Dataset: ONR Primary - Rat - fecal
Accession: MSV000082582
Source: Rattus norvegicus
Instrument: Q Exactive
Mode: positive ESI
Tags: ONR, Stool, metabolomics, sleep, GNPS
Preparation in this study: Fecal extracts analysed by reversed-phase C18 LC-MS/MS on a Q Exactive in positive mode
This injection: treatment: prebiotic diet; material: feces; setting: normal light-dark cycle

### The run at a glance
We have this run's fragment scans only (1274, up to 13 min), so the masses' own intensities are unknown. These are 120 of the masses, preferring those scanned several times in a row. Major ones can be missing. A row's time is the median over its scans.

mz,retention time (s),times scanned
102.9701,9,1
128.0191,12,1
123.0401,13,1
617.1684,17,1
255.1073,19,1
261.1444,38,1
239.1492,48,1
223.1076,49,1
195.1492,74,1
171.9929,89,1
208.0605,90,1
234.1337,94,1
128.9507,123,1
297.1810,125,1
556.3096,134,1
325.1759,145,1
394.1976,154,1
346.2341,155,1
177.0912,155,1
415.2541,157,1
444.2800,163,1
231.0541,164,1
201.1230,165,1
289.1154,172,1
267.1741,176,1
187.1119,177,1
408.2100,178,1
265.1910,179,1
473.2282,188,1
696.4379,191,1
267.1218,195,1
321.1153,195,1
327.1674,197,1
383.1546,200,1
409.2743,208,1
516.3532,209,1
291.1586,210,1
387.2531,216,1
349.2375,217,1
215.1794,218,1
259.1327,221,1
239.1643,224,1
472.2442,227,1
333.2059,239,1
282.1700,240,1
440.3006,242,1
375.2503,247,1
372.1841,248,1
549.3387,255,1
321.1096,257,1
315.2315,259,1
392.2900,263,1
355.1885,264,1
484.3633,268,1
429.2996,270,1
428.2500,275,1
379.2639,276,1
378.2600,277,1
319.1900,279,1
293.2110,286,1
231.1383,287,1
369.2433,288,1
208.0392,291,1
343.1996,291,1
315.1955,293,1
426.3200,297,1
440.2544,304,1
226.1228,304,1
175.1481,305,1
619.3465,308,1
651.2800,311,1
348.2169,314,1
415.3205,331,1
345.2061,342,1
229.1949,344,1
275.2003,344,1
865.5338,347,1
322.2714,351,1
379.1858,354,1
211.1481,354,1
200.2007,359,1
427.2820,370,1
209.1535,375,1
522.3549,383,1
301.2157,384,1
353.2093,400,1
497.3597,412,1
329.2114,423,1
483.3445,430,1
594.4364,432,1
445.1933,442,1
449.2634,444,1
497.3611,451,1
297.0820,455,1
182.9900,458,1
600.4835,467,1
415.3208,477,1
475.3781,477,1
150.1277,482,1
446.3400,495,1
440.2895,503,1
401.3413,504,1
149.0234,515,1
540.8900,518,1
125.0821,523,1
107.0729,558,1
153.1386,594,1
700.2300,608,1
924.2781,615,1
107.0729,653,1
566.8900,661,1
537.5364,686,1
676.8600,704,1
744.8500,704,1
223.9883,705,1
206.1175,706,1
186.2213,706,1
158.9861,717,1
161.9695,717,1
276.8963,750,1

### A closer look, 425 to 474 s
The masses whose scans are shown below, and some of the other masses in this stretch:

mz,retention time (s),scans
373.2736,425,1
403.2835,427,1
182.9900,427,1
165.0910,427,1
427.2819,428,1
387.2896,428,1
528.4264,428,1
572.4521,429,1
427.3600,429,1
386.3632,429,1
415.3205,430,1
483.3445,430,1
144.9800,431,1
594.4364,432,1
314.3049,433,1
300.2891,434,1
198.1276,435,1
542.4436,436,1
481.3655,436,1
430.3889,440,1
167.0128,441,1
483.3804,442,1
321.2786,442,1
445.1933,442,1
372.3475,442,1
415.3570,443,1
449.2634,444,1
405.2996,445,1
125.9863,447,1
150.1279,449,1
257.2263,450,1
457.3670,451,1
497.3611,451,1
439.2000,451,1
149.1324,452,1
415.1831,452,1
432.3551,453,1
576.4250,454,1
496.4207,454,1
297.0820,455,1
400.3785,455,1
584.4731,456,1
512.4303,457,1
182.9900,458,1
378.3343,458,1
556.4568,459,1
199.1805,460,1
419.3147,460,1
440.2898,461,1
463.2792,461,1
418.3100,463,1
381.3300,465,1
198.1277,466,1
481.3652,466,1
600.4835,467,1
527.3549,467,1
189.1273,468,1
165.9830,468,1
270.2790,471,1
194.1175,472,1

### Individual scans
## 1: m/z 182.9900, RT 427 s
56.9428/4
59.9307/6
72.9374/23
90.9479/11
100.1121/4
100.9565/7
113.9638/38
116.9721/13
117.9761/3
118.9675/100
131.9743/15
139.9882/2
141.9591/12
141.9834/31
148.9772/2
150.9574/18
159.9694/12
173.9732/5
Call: Reads as inorganic or metal-containing ion. Estimated probability 0.80.

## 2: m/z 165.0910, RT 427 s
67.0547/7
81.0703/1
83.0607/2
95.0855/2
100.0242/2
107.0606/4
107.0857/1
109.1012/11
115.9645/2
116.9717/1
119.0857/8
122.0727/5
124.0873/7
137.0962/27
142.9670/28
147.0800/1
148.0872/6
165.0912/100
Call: Ion C10H13O2+, likely [M+H]+ of C10H12O2; structure open. Estimated probability 0.72.
Assigned peaks:
- m/z 165.0912 C10H13O2+ precursor
- m/z 137.0962 C9H13O+ loss of CO
- m/z 122.0727 C8H10O+•
- m/z 119.0857 C9H11+ loss of CH2O2
- m/z 109.1012 C8H13+ loss of C2O2
- m/z 95.0855 C7H11+ loss of C3H2O2
- m/z 81.0703 C6H9+ loss of C4H4O2
- m/z 67.0547 C5H7+ loss of C5H6O2
Structure candidates for C10H12O2 [M+H]+, most likely first:
- Duroquinone, CC1=C(C)C(=O)C(C)=C(C)C1=O: 0.37
- CC1=C2CCC(C)C=C2OC1=O: 0.04
- none of these: 0.59

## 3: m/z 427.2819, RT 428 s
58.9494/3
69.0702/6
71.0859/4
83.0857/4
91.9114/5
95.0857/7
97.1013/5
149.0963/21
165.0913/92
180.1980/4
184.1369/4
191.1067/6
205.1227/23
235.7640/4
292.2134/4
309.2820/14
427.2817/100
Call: By mass alone: 149.0963 C10H13O+, 97.1013 C7H13+, 95.0857 C7H11+, 69.0702 C5H9+. Tentative formulas, best first: C25H40NaO4+ 0.16.

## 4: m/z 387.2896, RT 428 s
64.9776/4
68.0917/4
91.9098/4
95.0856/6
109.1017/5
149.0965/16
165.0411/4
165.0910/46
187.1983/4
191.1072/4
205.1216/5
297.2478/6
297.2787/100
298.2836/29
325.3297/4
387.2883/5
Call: Tentative composition C25H39O3+.

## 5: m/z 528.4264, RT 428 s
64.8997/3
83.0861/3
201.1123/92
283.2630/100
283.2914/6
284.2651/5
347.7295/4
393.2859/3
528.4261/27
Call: Tentative formulas, best first: C30H58NO6+ 0.68. Under C30H58NO6+: assigned ions: 283.2630 C18H35O2+, 201.1123 C10H17O4+.

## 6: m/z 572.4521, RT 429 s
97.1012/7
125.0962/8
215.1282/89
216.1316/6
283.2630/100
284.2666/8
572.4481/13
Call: Tentative composition C32H62NO7+. Estimated probability 0.67.
Assigned peaks:
- m/z 572.4481 C32H62NO7+ precursor
- m/z 283.2630 C18H35O2+
- m/z 215.1282 C11H19O4+
- m/z 125.0962 C8H13O+
- m/z 97.1012 C7H13+
Structure candidates for C32H62NO7 [M]+, most likely first:
- CCCCCCCCCCCCCCCC(=O)OCC[N+](C)(CCO)CCOC(=O)CCCCCCCC(=O)O (in silico): 0.14
- none of these: 0.86

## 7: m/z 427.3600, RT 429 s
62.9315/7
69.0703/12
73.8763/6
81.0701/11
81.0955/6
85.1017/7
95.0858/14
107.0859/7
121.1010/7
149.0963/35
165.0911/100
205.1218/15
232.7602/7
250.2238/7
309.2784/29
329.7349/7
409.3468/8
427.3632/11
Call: Tentative formulas, best first: C26H51O2S+ 0.70. Under C26H51O2S+: assigned ions: 309.2784 C20H37O2+, 149.0963 C10H13O+, 121.1010 C9H13+, 107.0859 C8H11+, 95.0858 C7H11+, 85.1017 C6H13+, 81.0701 C6H9+, 69.0703 C5H9+.

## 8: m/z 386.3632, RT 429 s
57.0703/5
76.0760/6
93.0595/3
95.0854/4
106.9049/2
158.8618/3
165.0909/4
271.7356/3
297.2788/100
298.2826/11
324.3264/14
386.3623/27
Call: The ion is C23H48NO3+. Estimated probability 0.91.
Assigned peaks:
- m/z 386.3623 C23H48NO3+ precursor
- m/z 324.3264 C21H42NO+ loss of C2H6O2
- m/z 297.2788 C19H37O2+ loss of C4H11NO
- m/z 95.0854 C7H11+
- m/z 76.0760 C3H10NO+
- m/z 57.0703 C4H9+

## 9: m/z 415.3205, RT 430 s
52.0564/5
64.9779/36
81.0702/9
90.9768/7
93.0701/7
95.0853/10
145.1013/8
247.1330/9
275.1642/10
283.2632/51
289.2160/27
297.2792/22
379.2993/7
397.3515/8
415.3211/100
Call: Tentative composition C27H43O3+. Estimated probability 0.70.
Assigned peaks:
- m/z 415.3211 C27H43O3+ precursor
- m/z 379.2993 C27H39O+ loss of 2 H2O
- m/z 297.2792 C19H37O2+ loss of C8H6O
- m/z 289.2160 C19H29O2+ loss of C8H14O
- m/z 283.2632 C18H35O2+ loss of C9H8O
- m/z 275.1642 C17H23O3+ loss of C10H20
- m/z 247.1330 C15H19O3+ loss of C12H24
- m/z 145.1013 C11H13+
- m/z 95.0853 C7H11+
- m/z 93.0701 C7H9+
- m/z 81.0702 C6H9+
Structure candidates for C27H42O3 [M+H]+, most likely first:
- CC(C)CCCC1C(=O)OCC23CC=C4C(CCC5CC(O)CCC45C)C2CCC13: 0.12
- diosgenin, CC1CCC2(OC1)OC1CC3C4CC=C5CC(O)CCC5(C)C4CCC3(C)C1C2C: 0.05
- delta7-Dafachronic acid, CC(CCCC(C)C1CCC2C3=CCC4CC(=O)CCC4(C)C3CCC21C)C(=O)O: 0.04
- none of these: 0.79

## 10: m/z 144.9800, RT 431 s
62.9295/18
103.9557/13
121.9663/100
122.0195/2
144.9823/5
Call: Reads as inorganic or metal-containing ion. A better scan would help confirm this. Estimated probability 0.78.

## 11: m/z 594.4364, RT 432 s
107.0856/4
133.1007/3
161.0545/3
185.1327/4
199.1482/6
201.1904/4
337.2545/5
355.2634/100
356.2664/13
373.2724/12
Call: Ion C34H60NO7+, likely [M+NH4]+ of C34H56O7; structure open. Some main peaks are unassigned, so the spectrum may be mixed.

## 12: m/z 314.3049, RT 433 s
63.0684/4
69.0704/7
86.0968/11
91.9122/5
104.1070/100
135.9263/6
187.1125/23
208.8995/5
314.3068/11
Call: Tentative composition C19H40NO2+. Estimated probability 0.75.
Assigned peaks:
- m/z 314.3068 C19H40NO2+ precursor
- m/z 104.1070 C5H14NO+
- m/z 86.0968 C5H12N+
- m/z 69.0704 C5H9+
Structure candidates for C19H39NO2 [M+H]+, most likely first:
- N-[(2R)-1-hydroxy-3-methylbutan-2-yl]tetradecanamide, CCCCCCCCCCCCCC(=O)NC(CO)C(C)C: 0.23
- none of these: 0.77

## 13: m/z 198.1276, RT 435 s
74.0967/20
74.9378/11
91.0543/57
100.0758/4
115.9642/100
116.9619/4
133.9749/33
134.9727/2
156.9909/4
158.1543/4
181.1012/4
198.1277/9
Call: The ion is C14H16N+. Some main peaks are unassigned, so the spectrum may be mixed.

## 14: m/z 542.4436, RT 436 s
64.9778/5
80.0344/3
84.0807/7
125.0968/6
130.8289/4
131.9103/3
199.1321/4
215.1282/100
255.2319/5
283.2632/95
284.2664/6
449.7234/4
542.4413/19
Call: Tentative composition C31H60NO6+. Estimated probability 0.67.
Assigned peaks:
- m/z 542.4413 C31H60NO6+ precursor
- m/z 283.2632 C18H35O2+
- m/z 255.2319 C16H31O2+
- m/z 215.1282 C11H19O4+
- m/z 199.1321 C11H19O3+
- m/z 125.0968 C8H13O+
- m/z 84.0807 C5H10N+
Structure candidates for C31H60NO6 [M]+, most likely first:
- CCCCCCCCCCCCCCCC(=O)OCC[N+](C)(C)CCOC(=O)CCCCCCCC(=O)O (in silico): 0.15
- none of these: 0.85

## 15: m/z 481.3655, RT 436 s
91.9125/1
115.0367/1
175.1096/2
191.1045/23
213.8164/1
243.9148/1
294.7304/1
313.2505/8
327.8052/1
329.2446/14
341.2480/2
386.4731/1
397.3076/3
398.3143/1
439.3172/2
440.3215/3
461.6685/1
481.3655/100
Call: Tentative composition C30H50NaO3+. Estimated probability 0.71.
Assigned peaks:
- m/z 481.3655 C30H50NaO3+ precursor
- m/z 439.3172 C27H44NaO3+ loss of C3H6
- m/z 397.3076 C25H42NaO2+ loss of C5H8O
- m/z 341.2480 C23H33O2+
- m/z 329.2446 C20H34NaO2+ loss of C10H16O
- m/z 313.2505 C20H34NaO+ loss of C10H16O2
- m/z 191.1045 C10H16NaO2+
- m/z 175.1096 C10H16NaO+
- m/z 115.0367 C3H8NaO3+

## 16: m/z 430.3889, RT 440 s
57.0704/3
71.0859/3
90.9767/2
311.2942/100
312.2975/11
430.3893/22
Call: [M]+ of C25H52NO4; a weak lead is bis(2-hydroxyethyl)-methyl-(2-octadecanoyloxyethyl)azanium, CCCCCCCCCCCCCCCCCC(=O)OCC[N+](C)(CCO)CCO or something close to it. Estimated probability 0.61.
Assigned peaks:
- m/z 430.3893 C25H52NO4+ precursor
- m/z 311.2942 C20H39O2+ loss of C5H13NO2

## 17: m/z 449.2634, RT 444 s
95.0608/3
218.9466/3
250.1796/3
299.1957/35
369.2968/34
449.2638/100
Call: Losses from the precursor: HPO3 to 369.2968. By mass alone: 95.0608 C5H7N2+.

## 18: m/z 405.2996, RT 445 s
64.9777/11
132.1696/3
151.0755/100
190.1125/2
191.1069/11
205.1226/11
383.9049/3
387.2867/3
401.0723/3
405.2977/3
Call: [M+H]+ of C25H40O4; probably 11'-Carboxy-gamma-chromanol, Cc1c(O)cc2c(c1C)OC(C)(CCCC(C)CCCC(C)CCC(=O)O)CC2 or a near isomer. Estimated probability 0.70.
Assigned peaks:
- m/z 405.2977 C25H41O4+ precursor
- m/z 205.1226 C13H17O2+
- m/z 191.1069 C12H15O2+
- m/z 151.0755 C9H11O2+

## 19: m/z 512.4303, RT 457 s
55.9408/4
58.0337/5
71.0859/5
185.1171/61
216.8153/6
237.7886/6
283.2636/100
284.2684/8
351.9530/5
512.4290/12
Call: Tentative formulas, best first: C30H58NO5+ 0.76. Under C30H58NO5+: assigned ions: 283.2636 C18H35O2+, 185.1171 C10H17O3+, 71.0859 C5H11+.

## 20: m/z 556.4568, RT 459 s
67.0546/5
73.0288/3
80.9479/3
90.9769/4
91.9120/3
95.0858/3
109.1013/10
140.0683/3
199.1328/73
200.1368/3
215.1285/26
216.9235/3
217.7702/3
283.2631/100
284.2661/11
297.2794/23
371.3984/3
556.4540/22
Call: Tentative formulas, best first: C32H62NO6+ 0.82. The first would be C32H58O6 as [M+NH4]+. Under C32H62NO6+: assigned product ions: 297.2794 C19H37O2+, 283.2631 C18H35O2+, 215.1285 C11H19O4+, 199.1328 C11H19O3+, 109.1013 C8H13+, 67.0546 C5H7+.

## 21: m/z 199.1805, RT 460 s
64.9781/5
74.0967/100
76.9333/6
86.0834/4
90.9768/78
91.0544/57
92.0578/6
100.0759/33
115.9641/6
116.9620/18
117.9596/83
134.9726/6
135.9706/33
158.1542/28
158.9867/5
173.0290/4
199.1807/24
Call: Tentative composition C11H23N2O+. Estimated probability 0.61.
Assigned peaks:
- m/z 199.1807 C11H23N2O+ precursor
- m/z 158.1542 C9H20NO+ loss of C2H3N
- m/z 100.0759 C5H10NO+ loss of C6H13N
- m/z 91.0544 C7H7+
- m/z 74.0967 C4H12N+ loss of C7H11NO
Structure candidates for C11H22N2O [M+H]+, most likely first:
- 3-cyclohexyl-1,1-diethylurea, CCN(CC)C(=O)NC1CCCCC1: 0.49
- none of these: 0.51

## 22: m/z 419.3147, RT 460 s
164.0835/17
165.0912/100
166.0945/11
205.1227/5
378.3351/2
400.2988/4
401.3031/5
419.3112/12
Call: Ion C26H43O4+, likely [M+H]+ of C26H42O4; structure open. Estimated probability 0.76.
Assigned peaks:
- m/z 419.3112 C26H43O4+ precursor
- m/z 205.1227 C13H17O2+
- m/z 165.0912 C10H13O2+
- m/z 164.0835 C10H12O2+•
Structure candidates for C26H42O4 [M+H]+, most likely first:
- 11'-Carboxy-alpha-chromanol, Cc1c(C)c2c(c(C)c1O)CCC(C)(CCCC(C)CCCC(C)CCC(=O)O)O2: 0.50
- CCCCCCOCCCCCCC(=O)C1(C)CCc2c(C)c(O)c(C)c(C)c2O1: 0.03
- none of these: 0.47

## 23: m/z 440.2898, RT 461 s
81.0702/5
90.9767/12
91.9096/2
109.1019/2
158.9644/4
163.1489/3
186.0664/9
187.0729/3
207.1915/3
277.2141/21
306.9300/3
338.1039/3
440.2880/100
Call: By mass alone: 163.1489 C12H19+, 109.1019 C8H13+, 81.0702 C6H9+.

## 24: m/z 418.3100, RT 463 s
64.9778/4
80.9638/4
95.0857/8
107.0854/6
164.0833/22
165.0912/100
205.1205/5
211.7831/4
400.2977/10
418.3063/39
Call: By mass alone: 107.0854 C8H11+, 95.0857 C7H11+.

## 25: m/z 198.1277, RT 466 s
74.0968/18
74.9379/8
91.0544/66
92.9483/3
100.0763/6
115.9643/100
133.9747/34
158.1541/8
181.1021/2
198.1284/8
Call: The ion is C14H16N+. Some main peaks are unassigned, so the spectrum may be mixed.

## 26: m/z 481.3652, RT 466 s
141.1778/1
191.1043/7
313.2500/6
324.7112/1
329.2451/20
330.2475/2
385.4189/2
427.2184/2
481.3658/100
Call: Tentative composition C30H50NaO3+. Estimated probability 0.71.
Assigned peaks:
- m/z 481.3658 C30H50NaO3+ precursor
- m/z 329.2451 C20H34NaO2+ loss of C10H16O
- m/z 313.2500 C20H34NaO+ loss of C10H16O2
- m/z 191.1043 C10H16NaO2+

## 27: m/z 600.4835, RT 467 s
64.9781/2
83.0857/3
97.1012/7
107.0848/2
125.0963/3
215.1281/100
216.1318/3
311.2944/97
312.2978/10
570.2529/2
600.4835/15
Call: Tentative formulas, best first: C34H66NO7+ 0.77. Under C34H66NO7+: assigned ions: 311.2944 C20H39O2+, 215.1281 C11H19O4+, 97.1012 C7H13+.

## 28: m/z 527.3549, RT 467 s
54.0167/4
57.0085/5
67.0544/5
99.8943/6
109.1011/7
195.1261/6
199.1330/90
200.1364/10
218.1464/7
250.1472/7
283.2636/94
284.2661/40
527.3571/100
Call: By mass alone: 109.1011 C8H13+, 67.0544 C5H7+.

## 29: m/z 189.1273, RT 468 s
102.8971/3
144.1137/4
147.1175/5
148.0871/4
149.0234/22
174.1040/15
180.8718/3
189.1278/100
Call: The ion is C13H17O+. A better scan would help confirm this.

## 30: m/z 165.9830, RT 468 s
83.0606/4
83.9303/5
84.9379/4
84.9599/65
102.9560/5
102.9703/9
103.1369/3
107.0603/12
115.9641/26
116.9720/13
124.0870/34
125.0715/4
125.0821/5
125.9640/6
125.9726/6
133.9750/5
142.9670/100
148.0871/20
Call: Reads as inorganic or metal-containing ion. Estimated probability 0.80.

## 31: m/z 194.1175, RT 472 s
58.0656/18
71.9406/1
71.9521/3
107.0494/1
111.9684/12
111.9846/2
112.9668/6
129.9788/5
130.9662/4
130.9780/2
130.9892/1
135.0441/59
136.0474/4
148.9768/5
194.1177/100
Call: Ion C11H16NO2+, likely [M]+ of C11H16NO2; structure open. Estimated probability 0.75.
Assigned peaks:
- m/z 194.1177 C11H16NO2+ precursor
- m/z 135.0441 C8H7O2+ loss of C3H9N
- m/z 58.0656 C3H8N+ loss of C8H8O2
Structure candidates for C11H16NO2 [M]+, most likely first:
- (4-carboxyphenyl)methyl-trimethylazanium, C[N+](C)(C)Cc1ccc(C(=O)O)cc1: 0.53
- none of these: 0.47

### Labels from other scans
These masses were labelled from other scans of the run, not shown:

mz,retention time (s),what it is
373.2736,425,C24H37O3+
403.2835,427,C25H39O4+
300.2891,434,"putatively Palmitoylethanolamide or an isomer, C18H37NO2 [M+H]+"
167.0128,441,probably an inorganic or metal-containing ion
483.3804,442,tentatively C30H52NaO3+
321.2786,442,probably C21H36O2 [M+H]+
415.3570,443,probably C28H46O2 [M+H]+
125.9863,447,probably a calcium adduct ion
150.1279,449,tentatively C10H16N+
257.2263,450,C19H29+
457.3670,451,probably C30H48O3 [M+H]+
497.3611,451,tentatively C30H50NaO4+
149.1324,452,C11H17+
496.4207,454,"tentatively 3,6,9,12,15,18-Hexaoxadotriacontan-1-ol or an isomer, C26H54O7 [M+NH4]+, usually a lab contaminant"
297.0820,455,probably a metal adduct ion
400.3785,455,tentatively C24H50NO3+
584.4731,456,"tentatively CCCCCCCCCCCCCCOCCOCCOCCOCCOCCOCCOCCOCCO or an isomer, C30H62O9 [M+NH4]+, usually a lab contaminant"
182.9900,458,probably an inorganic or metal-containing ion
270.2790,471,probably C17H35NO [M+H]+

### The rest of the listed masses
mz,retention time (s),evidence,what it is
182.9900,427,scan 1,probably an inorganic or metal-containing ion
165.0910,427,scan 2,probably C10H12O2 [M+H]+
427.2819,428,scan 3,unknown
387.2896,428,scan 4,tentatively C25H39O3+
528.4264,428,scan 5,unknown
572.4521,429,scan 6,tentatively C32H62NO7+
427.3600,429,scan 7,unknown
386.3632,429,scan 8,C23H48NO3+
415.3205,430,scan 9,tentatively C27H43O3+
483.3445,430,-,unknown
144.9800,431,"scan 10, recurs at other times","probably an inorganic or metal-containing ion (perhaps background, or a peak's tail)"
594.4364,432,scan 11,probably C34H56O7 [M+NH4]+ (the spectrum may be mixed)
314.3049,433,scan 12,tentatively C19H40NO2+
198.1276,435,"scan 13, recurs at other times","probably C14H16N+ (the spectrum may be mixed) (perhaps background, or a peak's tail)"
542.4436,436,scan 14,tentatively C31H60NO6+
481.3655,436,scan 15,tentatively C30H50NaO3+
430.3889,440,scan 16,"tentatively bis(2-hydroxyethyl)-methyl-(2-octadecanoyloxyethyl)azanium or an isomer, C25H52NO4 [M]+, usually a lab contaminant"
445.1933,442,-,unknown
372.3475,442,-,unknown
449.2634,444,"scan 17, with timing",probably [M+2Na-H]+ of the molecule that gives 405.2996 (likely 11'-Carboxy-gamma-chromanol or an isomer)
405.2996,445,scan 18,"likely 11'-Carboxy-gamma-chromanol or an isomer, C25H40O4 [M+H]+"
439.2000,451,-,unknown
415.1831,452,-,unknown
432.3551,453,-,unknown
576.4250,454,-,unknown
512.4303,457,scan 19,unknown
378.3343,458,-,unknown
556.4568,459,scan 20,unknown
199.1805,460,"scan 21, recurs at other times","tentatively C11H23N2O+ (perhaps background, or a peak's tail)"
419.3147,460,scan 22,probably C26H42O4 [M+H]+
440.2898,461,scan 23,unknown
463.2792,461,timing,probably [M+2Na-H]+ of the molecule that gives 419.3147 (C26H42O4)
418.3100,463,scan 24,unknown
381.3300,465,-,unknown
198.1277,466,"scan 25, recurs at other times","probably C14H16N+ (the spectrum may be mixed) (perhaps background, or a peak's tail)"
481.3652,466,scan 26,tentatively C30H50NaO3+
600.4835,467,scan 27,unknown
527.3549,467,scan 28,unknown
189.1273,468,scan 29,probably C13H17O+
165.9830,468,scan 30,probably an inorganic or metal-containing ion
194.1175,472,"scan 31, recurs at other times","probably C11H16NO2 [M]+ (perhaps background, or a peak's tail)"

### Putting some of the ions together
- At 445 s, 2 masses probably come from one molecule, likely 11'-Carboxy-gamma-chromanol or an isomer (C25H40O4): 405.2996 [M+H]+ and 449.2634 [M+2Na-H]+.
- At 460 s, 2 masses probably come from one molecule, C26H42O4: 419.3147 [M+H]+ and 463.2792 [M+2Na-H]+.